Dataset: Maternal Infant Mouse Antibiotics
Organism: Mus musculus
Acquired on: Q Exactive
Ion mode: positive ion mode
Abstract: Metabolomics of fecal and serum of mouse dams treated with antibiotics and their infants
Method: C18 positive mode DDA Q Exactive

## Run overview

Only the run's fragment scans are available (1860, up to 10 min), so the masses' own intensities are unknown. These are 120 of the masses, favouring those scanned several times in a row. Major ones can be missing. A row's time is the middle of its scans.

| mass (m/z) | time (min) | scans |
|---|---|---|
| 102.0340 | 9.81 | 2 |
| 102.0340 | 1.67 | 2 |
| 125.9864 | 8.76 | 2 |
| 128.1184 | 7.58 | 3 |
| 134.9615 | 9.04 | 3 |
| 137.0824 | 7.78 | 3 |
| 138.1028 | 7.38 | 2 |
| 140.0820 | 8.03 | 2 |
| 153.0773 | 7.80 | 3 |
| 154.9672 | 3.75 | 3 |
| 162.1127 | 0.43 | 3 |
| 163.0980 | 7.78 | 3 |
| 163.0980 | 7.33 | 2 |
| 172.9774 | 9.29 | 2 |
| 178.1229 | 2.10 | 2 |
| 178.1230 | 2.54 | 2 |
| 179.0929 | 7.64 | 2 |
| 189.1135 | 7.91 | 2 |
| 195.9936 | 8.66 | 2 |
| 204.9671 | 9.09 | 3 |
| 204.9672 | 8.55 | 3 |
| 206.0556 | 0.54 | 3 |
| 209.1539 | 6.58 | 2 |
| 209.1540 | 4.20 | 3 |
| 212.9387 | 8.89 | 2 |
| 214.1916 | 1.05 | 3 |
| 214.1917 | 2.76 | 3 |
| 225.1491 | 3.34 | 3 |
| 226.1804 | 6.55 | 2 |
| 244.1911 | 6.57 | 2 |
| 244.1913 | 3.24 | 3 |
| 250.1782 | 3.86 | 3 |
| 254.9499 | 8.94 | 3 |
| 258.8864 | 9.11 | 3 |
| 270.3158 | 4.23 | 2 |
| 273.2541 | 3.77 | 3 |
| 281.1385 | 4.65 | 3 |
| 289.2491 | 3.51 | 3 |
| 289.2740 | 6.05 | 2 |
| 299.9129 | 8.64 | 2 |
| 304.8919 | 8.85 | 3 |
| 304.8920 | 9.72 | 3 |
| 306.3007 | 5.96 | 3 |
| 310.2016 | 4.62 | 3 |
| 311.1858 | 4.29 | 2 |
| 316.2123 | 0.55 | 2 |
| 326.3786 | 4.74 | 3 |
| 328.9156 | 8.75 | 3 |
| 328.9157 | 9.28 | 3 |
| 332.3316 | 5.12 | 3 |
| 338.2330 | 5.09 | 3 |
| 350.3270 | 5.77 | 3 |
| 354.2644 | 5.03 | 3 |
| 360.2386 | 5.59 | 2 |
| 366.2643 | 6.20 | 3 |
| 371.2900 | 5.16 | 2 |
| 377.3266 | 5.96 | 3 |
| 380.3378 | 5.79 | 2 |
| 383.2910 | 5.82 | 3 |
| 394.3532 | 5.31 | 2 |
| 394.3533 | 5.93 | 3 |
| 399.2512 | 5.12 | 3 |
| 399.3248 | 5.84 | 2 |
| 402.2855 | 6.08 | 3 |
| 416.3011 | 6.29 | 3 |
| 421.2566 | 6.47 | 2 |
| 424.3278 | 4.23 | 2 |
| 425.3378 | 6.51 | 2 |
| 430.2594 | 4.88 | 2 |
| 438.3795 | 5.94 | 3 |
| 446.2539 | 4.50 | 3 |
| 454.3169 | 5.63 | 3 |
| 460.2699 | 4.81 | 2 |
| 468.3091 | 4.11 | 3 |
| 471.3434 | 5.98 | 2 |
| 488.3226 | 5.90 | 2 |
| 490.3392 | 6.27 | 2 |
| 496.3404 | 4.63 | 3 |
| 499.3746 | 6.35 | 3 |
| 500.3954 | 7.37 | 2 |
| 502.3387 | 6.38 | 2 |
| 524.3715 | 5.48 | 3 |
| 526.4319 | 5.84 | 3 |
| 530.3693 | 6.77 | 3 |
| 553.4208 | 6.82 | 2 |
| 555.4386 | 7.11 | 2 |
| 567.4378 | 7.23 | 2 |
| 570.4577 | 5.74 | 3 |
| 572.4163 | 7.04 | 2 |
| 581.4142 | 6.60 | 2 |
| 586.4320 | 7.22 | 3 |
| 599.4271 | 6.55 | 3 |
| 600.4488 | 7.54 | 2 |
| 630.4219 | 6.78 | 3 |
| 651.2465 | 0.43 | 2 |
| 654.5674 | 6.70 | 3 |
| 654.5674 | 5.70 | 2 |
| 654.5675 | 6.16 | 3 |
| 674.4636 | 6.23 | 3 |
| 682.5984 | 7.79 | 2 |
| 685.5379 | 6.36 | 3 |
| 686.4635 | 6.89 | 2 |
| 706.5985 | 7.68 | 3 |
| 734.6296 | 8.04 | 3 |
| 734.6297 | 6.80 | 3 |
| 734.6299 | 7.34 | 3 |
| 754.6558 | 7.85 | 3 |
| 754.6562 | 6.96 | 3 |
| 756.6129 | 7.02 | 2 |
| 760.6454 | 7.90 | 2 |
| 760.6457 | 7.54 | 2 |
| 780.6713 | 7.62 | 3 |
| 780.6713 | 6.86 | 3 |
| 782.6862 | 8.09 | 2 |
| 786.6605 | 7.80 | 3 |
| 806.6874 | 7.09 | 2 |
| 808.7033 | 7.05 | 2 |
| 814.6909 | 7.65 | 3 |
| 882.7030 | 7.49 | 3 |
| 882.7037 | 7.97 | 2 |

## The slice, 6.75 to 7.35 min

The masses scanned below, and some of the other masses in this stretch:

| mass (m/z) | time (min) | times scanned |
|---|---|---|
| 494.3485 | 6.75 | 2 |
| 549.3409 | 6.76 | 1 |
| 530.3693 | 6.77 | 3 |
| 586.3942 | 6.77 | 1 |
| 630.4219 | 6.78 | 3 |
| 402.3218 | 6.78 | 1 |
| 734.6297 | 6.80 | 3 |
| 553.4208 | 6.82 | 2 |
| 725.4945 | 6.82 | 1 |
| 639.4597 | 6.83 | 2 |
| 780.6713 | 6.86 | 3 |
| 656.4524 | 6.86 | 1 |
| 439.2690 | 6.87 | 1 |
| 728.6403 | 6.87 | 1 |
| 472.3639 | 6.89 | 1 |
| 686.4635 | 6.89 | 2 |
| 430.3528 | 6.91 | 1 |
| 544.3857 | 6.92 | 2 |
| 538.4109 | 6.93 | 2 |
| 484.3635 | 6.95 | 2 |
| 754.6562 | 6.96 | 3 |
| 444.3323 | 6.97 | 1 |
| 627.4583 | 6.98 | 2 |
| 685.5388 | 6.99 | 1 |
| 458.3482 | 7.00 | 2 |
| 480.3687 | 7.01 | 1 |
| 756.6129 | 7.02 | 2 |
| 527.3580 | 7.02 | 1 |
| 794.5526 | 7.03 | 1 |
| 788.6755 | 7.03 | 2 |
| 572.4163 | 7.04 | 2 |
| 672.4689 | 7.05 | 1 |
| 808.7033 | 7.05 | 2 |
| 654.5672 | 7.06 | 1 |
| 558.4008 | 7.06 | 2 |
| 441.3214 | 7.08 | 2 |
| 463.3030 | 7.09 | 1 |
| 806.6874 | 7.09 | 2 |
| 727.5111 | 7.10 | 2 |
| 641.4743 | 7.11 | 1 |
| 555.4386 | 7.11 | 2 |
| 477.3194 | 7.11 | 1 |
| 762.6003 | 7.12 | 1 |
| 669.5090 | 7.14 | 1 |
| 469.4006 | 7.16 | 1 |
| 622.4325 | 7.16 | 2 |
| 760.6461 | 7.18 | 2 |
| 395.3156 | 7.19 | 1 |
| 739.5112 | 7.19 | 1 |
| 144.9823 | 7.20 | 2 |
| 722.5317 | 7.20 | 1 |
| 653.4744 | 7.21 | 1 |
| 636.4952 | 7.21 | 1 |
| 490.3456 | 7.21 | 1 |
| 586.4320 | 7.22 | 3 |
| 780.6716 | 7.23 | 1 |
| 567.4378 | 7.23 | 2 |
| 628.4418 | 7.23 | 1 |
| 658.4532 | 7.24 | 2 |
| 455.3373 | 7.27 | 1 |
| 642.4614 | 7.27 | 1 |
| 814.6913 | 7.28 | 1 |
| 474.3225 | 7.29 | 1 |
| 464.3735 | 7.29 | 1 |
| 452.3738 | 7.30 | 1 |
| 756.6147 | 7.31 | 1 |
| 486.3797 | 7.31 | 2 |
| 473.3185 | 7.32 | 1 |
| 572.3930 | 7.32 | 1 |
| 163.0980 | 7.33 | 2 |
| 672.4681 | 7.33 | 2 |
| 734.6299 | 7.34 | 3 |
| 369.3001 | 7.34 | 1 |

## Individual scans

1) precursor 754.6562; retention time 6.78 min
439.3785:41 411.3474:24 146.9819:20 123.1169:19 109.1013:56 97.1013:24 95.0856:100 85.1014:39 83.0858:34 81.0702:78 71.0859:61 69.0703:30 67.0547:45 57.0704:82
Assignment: Ion formula probably C45H88NO7+.
Annotated peaks:
  439.3785 C27H51O4+
  411.3474 C25H47O4+
  123.1169 C9H15+
  109.1013 C8H13+
  97.1013 C7H13+
  95.0856 C7H11+
  85.1014 C6H13+
  83.0858 C6H11+
  81.0702 C6H9+
  71.0859 C5H11+
  69.0703 C5H9+
  67.0547 C5H7+
  57.0704 C4H9+

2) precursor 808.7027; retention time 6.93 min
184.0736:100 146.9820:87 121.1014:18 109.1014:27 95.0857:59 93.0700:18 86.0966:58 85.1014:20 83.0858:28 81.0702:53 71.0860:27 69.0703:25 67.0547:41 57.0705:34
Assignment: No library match. Formula: undetermined. Fragments with one fitting formula: 121.1014 C9H13+, 109.1014 C8H13+, 95.0857 C7H11+, 93.0700 C7H9+, 86.0966 C5H12N+, 85.1014 C6H13+, 83.0858 C6H11+, 81.0702 C6H9+, 71.0860 C5H11+, 69.0703 C5H9+, 67.0547 C5H7+.

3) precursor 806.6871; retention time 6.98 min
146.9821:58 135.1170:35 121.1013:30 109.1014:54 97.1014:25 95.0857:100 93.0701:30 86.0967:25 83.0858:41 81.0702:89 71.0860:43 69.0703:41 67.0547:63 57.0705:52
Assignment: The ion is C49H92NO7+. Estimated probability 0.92. Class: Glycerolipids.
Annotated peaks:
  135.1170 C10H15+
  121.1013 C9H13+
  109.1014 C8H13+
  97.1014 C7H13+
  95.0857 C7H11+
  93.0701 C7H9+
  83.0858 C6H11+
  81.0702 C6H9+
  71.0860 C5H11+
  69.0703 C5H9+
  67.0547 C5H7+
  57.0705 C4H9+

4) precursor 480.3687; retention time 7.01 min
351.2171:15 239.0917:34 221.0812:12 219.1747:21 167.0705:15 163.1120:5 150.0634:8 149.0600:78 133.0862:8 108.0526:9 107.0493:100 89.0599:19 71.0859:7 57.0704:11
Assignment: C28H50NO5+; most likely C28H46O5 as [M+NH4]+. No structure assigned. Estimated probability 0.96.
Annotated peaks:
  351.2171 C20H31O5+
  239.0917 C12H15O5+
  221.0812 C12H13O4+
  219.1747 C15H23O+
  167.0705 C9H11O3+
  163.1120 C11H15O+
  149.0600 C9H9O2+
  107.0493 C7H7O+
  71.0859 C5H11+
  57.0704 C4H9+

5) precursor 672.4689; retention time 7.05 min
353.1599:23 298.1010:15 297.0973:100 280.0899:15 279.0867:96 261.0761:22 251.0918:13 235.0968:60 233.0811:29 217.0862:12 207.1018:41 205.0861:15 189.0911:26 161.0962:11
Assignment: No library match. Formula: undetermined.

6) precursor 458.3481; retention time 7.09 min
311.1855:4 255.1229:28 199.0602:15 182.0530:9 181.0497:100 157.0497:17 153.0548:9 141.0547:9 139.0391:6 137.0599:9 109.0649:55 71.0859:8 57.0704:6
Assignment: The ion is C25H48NO6+. Estimated probability 0.94.
Annotated peaks:
  199.0602 C9H11O5+
  181.0497 C9H9O4+
  157.0497 C7H9O4+
  153.0548 C8H9O3+
  141.0547 C7H9O3+
  139.0391 C7H7O3+
  137.0599 C8H9O2+
  109.0649 C7H9O+
  71.0859 C5H11+
  57.0704 C4H9+

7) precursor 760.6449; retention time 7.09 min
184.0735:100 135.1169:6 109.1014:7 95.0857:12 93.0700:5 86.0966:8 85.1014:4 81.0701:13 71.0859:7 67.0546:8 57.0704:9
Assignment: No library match. Formula: undetermined. Fragments with one fitting formula: 135.1169 C10H15+, 109.1014 C8H13+, 95.0857 C7H11+, 93.0700 C7H9+, 86.0966 C5H12N+, 81.0701 C6H9+, 71.0859 C5H11+, 67.0546 C5H7+, 57.0704 C4H9+.

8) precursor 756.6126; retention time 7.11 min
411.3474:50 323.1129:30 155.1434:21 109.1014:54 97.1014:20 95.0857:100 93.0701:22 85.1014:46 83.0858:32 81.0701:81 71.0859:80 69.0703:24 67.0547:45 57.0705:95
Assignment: The ion is C45H83NNaO6+. This ion alone may not settle the call. Estimated probability 0.96.
Annotated peaks:
  411.3474 C25H47O4+
  155.1434 C10H19O+
  109.1014 C8H13+
  97.1014 C7H13+
  95.0857 C7H11+
  93.0701 C7H9+
  85.1014 C6H13+
  83.0858 C6H11+
  81.0701 C6H9+
  71.0859 C5H11+
  69.0703 C5H9+
  67.0547 C5H7+
  57.0705 C4H9+

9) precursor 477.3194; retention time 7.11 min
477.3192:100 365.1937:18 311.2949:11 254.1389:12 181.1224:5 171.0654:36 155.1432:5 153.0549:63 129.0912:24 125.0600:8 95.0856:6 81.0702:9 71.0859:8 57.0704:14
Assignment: C26H46NaO6+; most likely C26H46O6 as [M+Na]+. No structure assigned. This scan alone may not settle the call. Estimated probability 0.83.
Annotated peaks:
  477.3192 precursor
  365.1937 C18H30NaO6+
  311.2949 C20H39O2+
  181.1224 C11H17O2+
  171.0654 C8H11O4+
  155.1432 C10H19O+
  153.0549 C8H9O3+
  129.0912 C7H13O2+
  125.0600 C7H9O2+
  95.0856 C7H11+
  81.0702 C6H9+
  71.0859 C5H11+
  57.0704 C4H9+

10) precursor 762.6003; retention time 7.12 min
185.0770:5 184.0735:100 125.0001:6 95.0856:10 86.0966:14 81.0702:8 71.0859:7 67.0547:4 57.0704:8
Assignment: Fragments are those of a phosphatidylcholine. Mass fits PC 34:0, C42H84NO8P, as [M+H]+.
Annotated peaks:
  184.0735 C5H15NO4P+
  125.0001 C2H6O4P+
  95.0856 C7H11+
  86.0966 C5H12N+
  81.0702 C6H9+
  71.0859 C5H11+
  67.0547 C5H7+
  57.0704 C4H9+

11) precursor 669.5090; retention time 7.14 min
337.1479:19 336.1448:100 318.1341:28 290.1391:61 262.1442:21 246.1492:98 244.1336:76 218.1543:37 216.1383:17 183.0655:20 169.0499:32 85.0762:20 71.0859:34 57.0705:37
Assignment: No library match. Formula: undetermined. Fragments with one fitting formula: 169.0499 C8H9O4+, 85.0762 C4H9N2+, 71.0859 C5H11+.

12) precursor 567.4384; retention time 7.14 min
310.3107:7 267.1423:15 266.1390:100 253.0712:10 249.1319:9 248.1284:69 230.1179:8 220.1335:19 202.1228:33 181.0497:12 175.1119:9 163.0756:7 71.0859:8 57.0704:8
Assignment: Ion formula probably C32H59N2O6+. Estimated probability 0.66.
Annotated peaks:
  310.3107 C20H40NO+
  266.1390 C14H20NO4+
  253.0712 C12H13O6+
  248.1284 C14H18NO3+
  230.1179 C14H16NO2+
  220.1335 C13H18NO2+
  202.1228 C13H16NO+
  181.0497 C9H9O4+
  175.1119 C12H15O+
  163.0756 C10H11O2+
  71.0859 C5H11+
  57.0704 C4H9+

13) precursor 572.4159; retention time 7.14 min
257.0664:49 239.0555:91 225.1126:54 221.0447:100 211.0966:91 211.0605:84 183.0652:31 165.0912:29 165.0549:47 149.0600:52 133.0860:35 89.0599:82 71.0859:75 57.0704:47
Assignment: C31H58NO8+; most likely C31H54O8 as [M+NH4]+. No structure assigned. This scan alone may not settle the call. Estimated probability 0.90.
Annotated peaks:
  257.0664 C11H13O7+
  239.0555 C11H11O6+
  225.1126 C12H17O4+
  221.0447 C11H9O5+
  211.0966 C11H15O4+
  211.0605 C10H11O5+
  183.0652 C9H11O4+
  165.0912 C10H13O2+
  165.0549 C9H9O3+
  149.0600 C9H9O2+
  71.0859 C5H11+
  57.0704 C4H9+

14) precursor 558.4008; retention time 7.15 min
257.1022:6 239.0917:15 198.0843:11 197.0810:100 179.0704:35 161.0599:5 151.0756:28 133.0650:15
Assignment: C30H56NO8+; most likely C30H52O8 as [M+NH4]+. No structure assigned. Estimated probability 0.85.
Annotated peaks:
  257.1022 C12H17O6+
  239.0917 C12H15O5+
  197.0810 C10H13O4+
  179.0704 C10H11O3+
  161.0599 C10H9O2+
  151.0756 C9H11O2+
  133.0650 C9H9O+

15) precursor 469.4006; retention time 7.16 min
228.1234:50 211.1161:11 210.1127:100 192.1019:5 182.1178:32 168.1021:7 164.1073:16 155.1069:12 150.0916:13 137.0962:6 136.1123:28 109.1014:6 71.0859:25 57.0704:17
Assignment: Ion formula probably C27H53N2O4+. This ion alone may not settle the call. Estimated probability 0.72.
Annotated peaks:
  228.1234 C11H18NO4+
  210.1127 C11H16NO3+
  192.1019 C11H14NO2+
  182.1178 C10H16NO2+
  168.1021 C9H14NO2+
  164.1073 C10H14NO+
  155.1069 C9H15O2+
  150.0916 C9H12NO+
  137.0962 C9H13O+
  136.1123 C9H14N+
  109.1014 C8H13+
  71.0859 C5H11+
  57.0704 C4H9+

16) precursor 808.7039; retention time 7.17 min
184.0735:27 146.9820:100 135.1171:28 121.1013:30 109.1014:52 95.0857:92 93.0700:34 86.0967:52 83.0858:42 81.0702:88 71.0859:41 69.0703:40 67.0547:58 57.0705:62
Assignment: Ion formula probably C49H94NO7+. This ion alone may not settle the call. Estimated probability 0.70.
Annotated peaks:
  135.1171 C10H15+
  121.1013 C9H13+
  109.1014 C8H13+
  95.0857 C7H11+
  93.0700 C7H9+
  86.0967 C5H12N+
  83.0858 C6H11+
  81.0702 C6H9+
  71.0859 C5H11+
  69.0703 C5H9+
  67.0547 C5H7+
  57.0705 C4H9+

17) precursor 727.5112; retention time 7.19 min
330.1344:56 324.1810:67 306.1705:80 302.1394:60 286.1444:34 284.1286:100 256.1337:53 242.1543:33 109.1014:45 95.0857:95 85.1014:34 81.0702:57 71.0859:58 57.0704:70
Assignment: Ion formula probably C39H71N2O10+. This ion alone may not settle the call. Estimated probability 0.61.
Annotated peaks:
  330.1344 C18H20NO5+
  324.1810 C17H26NO5+
  306.1705 C17H24NO4+
  302.1394 C17H20NO4+
  286.1444 C17H20NO3+
  284.1286 C17H18NO3+
  256.1337 C16H18NO2+
  242.1543 C16H20NO+
  109.1014 C8H13+
  95.0857 C7H11+
  85.1014 C6H13+
  81.0702 C6H9+
  71.0859 C5H11+
  57.0704 C4H9+

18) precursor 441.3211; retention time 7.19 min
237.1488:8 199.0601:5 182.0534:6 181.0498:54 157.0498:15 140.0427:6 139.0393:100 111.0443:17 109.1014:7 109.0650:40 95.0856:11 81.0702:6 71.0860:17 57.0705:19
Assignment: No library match. Formula: undetermined. Fragments with one fitting formula: 157.0498 C7H9O4+, 139.0393 C7H7O3+, 111.0443 C6H7O2+, 109.1014 C8H13+, 109.0650 C7H9O+, 95.0856 C7H11+, 81.0702 C6H9+, 71.0860 C5H11+.

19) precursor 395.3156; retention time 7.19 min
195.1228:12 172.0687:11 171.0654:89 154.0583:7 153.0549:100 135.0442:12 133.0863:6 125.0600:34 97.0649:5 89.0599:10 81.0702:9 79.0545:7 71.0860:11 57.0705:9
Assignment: C24H43O4+; most likely C24H42O4 as [M+H]+. No structure assigned. Estimated probability 0.96.
Annotated peaks:
  171.0654 C8H11O4+
  153.0549 C8H9O3+
  135.0442 C8H7O2+
  125.0600 C7H9O2+
  97.0649 C6H9O+
  81.0702 C6H9+
  79.0545 C6H7+
  71.0860 C5H11+
  57.0705 C4H9+

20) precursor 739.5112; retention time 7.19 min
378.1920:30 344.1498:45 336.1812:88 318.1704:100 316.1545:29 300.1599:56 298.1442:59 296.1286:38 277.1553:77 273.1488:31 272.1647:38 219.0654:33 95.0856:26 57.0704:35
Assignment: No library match. Ranked ion formulas (unconfirmed): C40H71N2O10+ 0.52. If C40H71N2O10+: assigned ions: 378.1920 C20H28NO6+, 344.1498 C19H22NO5+, 336.1812 C18H26NO5+, 318.1704 C18H24NO4+, 316.1545 C18H22NO4+, 300.1599 C18H22NO3+, 298.1442 C18H20NO3+, 296.1286 C18H18NO3+, 277.1553 C15H21N2O3+, 273.1488 C17H21O3+, 272.1647 C17H22NO2+, 219.0654 C12H11O4+, 95.0856 C7H11+, 57.0704 C4H9+.

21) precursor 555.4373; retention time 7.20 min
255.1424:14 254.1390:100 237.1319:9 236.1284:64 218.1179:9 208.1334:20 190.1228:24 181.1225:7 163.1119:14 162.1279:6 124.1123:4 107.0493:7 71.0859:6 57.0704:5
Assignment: Ion formula probably C31H59N2O6+. Estimated probability 0.57.
Annotated peaks:
  254.1390 C13H20NO4+
  236.1284 C13H18NO3+
  218.1179 C13H16NO2+
  208.1334 C12H18NO2+
  190.1228 C12H16NO+
  181.1225 C11H17O2+
  163.1119 C11H15O+
  162.1279 C11H16N+
  124.1123 C8H14N+
  107.0493 C7H7O+
  71.0859 C5H11+
  57.0704 C4H9+

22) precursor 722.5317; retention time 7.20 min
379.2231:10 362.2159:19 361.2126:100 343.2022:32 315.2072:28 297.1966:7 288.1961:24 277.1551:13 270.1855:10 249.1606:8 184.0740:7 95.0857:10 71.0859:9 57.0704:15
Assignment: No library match. Formula: undetermined. Fragments with one fitting formula: 95.0857 C7H11+, 71.0859 C5H11+, 57.0704 C4H9+.

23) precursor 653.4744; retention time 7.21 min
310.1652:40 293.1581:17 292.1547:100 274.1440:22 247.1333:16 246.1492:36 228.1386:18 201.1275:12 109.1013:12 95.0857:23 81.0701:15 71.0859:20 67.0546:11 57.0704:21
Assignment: Ion formula probably C36H65N2O8+. Estimated probability 0.70.
Annotated peaks:
  310.1652 C16H24NO5+
  292.1547 C16H22NO4+
  274.1440 C16H20NO3+
  247.1333 C15H19O3+
  246.1492 C15H20NO2+
  228.1386 C15H18NO+
  201.1275 C14H17O+
  109.1013 C8H13+
  95.0857 C7H11+
  81.0701 C6H9+
  71.0859 C5H11+
  67.0546 C5H7+
  57.0704 C4H9+

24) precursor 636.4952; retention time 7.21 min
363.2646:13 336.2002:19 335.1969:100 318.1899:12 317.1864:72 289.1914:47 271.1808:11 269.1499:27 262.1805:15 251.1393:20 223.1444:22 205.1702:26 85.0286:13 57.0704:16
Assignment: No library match. Ranked ion formulas (unconfirmed): C36H66N3O6+ 0.36. Fragments with one fitting formula: 85.0286 C4H5O2+, 57.0704 C4H9+.

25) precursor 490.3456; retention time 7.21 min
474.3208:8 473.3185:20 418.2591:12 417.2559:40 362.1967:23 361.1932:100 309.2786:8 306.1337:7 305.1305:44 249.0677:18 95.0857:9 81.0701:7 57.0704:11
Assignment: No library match. Ranked ion formulas (unconfirmed): C30H49ClNO2+ 0.13. Mass differences fit NH3 to 473.3185. Fragments with one fitting formula: 95.0857 C7H11+, 81.0701 C6H9+, 57.0704 C4H9+.

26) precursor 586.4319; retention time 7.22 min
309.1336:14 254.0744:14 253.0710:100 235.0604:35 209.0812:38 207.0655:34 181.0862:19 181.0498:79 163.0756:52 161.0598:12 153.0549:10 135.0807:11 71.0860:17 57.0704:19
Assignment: C32H60NO8+; most likely C32H56O8 as [M+NH4]+. No structure assigned. Estimated probability 0.78.
Annotated peaks:
  309.1336 C16H21O6+
  253.0710 C12H13O6+
  235.0604 C12H11O5+
  209.0812 C11H13O4+
  207.0655 C11H11O4+
  181.0862 C10H13O3+
  181.0498 C9H9O4+
  163.0756 C10H11O2+
  161.0598 C10H9O2+
  153.0549 C8H9O3+
  135.0807 C9H11O+
  71.0860 C5H11+
  57.0704 C4H9+

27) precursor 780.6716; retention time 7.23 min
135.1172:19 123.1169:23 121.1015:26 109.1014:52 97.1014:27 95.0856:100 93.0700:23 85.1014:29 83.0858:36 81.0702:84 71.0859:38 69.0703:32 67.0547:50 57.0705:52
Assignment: C47H90NO7+; most likely C47H86O7 as [M+NH4]+. No structure assigned. Estimated probability 0.76.
Annotated peaks:
  135.1172 C10H15+
  123.1169 C9H15+
  121.1015 C9H13+
  109.1014 C8H13+
  97.1014 C7H13+
  95.0856 C7H11+
  93.0700 C7H9+
  85.1014 C6H13+
  83.0858 C6H11+
  81.0702 C6H9+
  71.0859 C5H11+
  69.0703 C5H9+
  67.0547 C5H7+
  57.0705 C4H9+

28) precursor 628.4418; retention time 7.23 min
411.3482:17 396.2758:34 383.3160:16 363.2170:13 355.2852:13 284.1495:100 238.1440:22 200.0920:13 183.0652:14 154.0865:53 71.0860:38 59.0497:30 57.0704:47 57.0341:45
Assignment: C34H62NO9+; most likely C34H61NO9 as [M+H]+. No structure assigned. Estimated probability 0.80.
Annotated peaks:
  411.3482 C25H47O4+
  396.2758 C22H38NO5+
  383.3160 C23H43O4+
  355.2852 C21H39O4+
  284.1495 C14H22NO5+
  238.1440 C13H20NO3+
  200.0920 C9H14NO4+
  183.0652 C9H11O4+
  154.0865 C8H12NO2+
  71.0860 C5H11+
  59.0497 C3H7O+
  57.0704 C4H9+
  57.0341 C3H5O+

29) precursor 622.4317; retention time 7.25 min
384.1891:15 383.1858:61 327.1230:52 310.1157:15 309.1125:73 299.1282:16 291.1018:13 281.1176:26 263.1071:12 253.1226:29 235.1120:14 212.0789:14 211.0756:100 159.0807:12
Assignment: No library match. Formula: undetermined.

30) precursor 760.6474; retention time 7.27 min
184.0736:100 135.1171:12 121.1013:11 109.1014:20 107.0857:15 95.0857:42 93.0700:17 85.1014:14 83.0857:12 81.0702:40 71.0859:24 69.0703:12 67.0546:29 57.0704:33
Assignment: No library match. Formula: undetermined. Fragments with one fitting formula: 135.1171 C10H15+, 121.1013 C9H13+, 109.1014 C8H13+, 107.0857 C8H11+, 95.0857 C7H11+, 93.0700 C7H9+, 85.1014 C6H13+, 83.0857 C6H11+, 81.0702 C6H9+, 71.0859 C5H11+, 69.0703 C5H9+, 67.0546 C5H7+, 57.0704 C4H9+.

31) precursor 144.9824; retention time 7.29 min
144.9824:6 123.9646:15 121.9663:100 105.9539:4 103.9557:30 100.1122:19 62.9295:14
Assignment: Reads as inorganic or metal-containing ion. Estimated probability 0.80.

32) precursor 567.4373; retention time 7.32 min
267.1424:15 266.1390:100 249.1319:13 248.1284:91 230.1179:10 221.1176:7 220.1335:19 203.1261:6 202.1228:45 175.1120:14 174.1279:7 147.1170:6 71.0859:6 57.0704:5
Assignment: Ion formula probably C32H59N2O6+. Estimated probability 0.66.
Annotated peaks:
  266.1390 C14H20NO4+
  248.1284 C14H18NO3+
  230.1179 C14H16NO2+
  221.1176 C13H17O3+
  220.1335 C13H18NO2+
  202.1228 C13H16NO+
  175.1120 C12H15O+
  174.1279 C12H16N+
  147.1170 C11H15+
  71.0859 C5H11+
  57.0704 C4H9+

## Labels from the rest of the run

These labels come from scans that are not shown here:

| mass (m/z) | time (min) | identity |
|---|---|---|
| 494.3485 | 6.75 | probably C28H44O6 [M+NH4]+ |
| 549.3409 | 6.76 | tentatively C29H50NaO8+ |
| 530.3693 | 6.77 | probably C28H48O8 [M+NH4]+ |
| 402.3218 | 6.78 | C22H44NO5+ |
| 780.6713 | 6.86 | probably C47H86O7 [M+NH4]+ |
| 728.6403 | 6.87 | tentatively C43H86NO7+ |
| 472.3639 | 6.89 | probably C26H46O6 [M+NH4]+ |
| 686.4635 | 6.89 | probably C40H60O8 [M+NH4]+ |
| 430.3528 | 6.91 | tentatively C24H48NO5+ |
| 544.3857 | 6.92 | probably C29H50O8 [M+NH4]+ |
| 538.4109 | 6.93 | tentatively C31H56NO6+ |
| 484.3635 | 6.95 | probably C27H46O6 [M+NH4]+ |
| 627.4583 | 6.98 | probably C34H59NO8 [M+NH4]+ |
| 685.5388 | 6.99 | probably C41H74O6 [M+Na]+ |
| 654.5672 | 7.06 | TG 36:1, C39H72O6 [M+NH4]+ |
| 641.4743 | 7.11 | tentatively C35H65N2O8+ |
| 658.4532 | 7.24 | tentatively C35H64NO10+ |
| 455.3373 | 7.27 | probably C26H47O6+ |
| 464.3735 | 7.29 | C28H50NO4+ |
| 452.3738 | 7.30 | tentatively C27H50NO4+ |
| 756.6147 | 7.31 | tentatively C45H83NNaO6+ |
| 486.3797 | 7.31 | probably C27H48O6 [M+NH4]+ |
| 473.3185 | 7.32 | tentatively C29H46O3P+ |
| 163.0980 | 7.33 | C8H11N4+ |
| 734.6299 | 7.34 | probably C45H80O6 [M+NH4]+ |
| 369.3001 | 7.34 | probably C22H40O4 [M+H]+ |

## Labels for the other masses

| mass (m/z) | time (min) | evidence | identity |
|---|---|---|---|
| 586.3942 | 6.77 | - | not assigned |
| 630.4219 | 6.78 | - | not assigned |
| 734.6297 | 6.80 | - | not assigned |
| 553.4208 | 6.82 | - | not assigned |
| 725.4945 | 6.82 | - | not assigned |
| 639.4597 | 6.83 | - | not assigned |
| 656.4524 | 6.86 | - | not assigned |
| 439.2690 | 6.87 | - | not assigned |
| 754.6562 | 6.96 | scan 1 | tentatively C45H88NO7+ |
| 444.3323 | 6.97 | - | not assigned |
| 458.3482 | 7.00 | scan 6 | C25H48NO6+ |
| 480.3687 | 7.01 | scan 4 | probably C28H46O5 [M+NH4]+ |
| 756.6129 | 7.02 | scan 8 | probably C45H83NNaO6+ |
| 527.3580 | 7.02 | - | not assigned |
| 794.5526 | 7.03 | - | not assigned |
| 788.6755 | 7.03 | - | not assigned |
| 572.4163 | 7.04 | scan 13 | probably C31H54O8 [M+NH4]+ |
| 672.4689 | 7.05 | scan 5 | not assigned |
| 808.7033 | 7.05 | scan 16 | tentatively C49H94NO7+ |
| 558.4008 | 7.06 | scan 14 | probably C30H52O8 [M+NH4]+ |
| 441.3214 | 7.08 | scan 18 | not assigned |
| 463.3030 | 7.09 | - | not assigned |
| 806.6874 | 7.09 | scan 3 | C49H92NO7+ |
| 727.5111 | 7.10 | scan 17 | tentatively C39H71N2O10+ |
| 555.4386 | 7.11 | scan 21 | tentatively C31H59N2O6+ |
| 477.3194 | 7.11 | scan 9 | probably C26H46O6 [M+Na]+ |
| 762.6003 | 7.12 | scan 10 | PC 34:0, C42H84NO8P [M+H]+ |
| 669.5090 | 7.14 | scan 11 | not assigned |
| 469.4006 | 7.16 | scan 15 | tentatively C27H53N2O4+ |
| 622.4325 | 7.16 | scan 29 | not assigned |
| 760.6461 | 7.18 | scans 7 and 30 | not assigned |
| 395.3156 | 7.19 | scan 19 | probably C24H42O4 [M+H]+ |
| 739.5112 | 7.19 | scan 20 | not assigned |
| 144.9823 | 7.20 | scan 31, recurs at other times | probably an inorganic or metal-containing ion (perhaps background, or a peak's tail) |
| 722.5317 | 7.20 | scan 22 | not assigned |
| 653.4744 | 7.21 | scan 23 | tentatively C36H65N2O8+ |
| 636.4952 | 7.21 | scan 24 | not assigned |
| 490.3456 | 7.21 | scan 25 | not assigned |
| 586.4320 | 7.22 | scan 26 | probably C32H56O8 [M+NH4]+ |
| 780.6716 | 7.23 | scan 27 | probably C47H86O7 [M+NH4]+ |
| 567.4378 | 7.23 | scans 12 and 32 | tentatively C32H59N2O6+ |
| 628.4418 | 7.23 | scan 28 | probably C34H61NO9 [M+H]+ |
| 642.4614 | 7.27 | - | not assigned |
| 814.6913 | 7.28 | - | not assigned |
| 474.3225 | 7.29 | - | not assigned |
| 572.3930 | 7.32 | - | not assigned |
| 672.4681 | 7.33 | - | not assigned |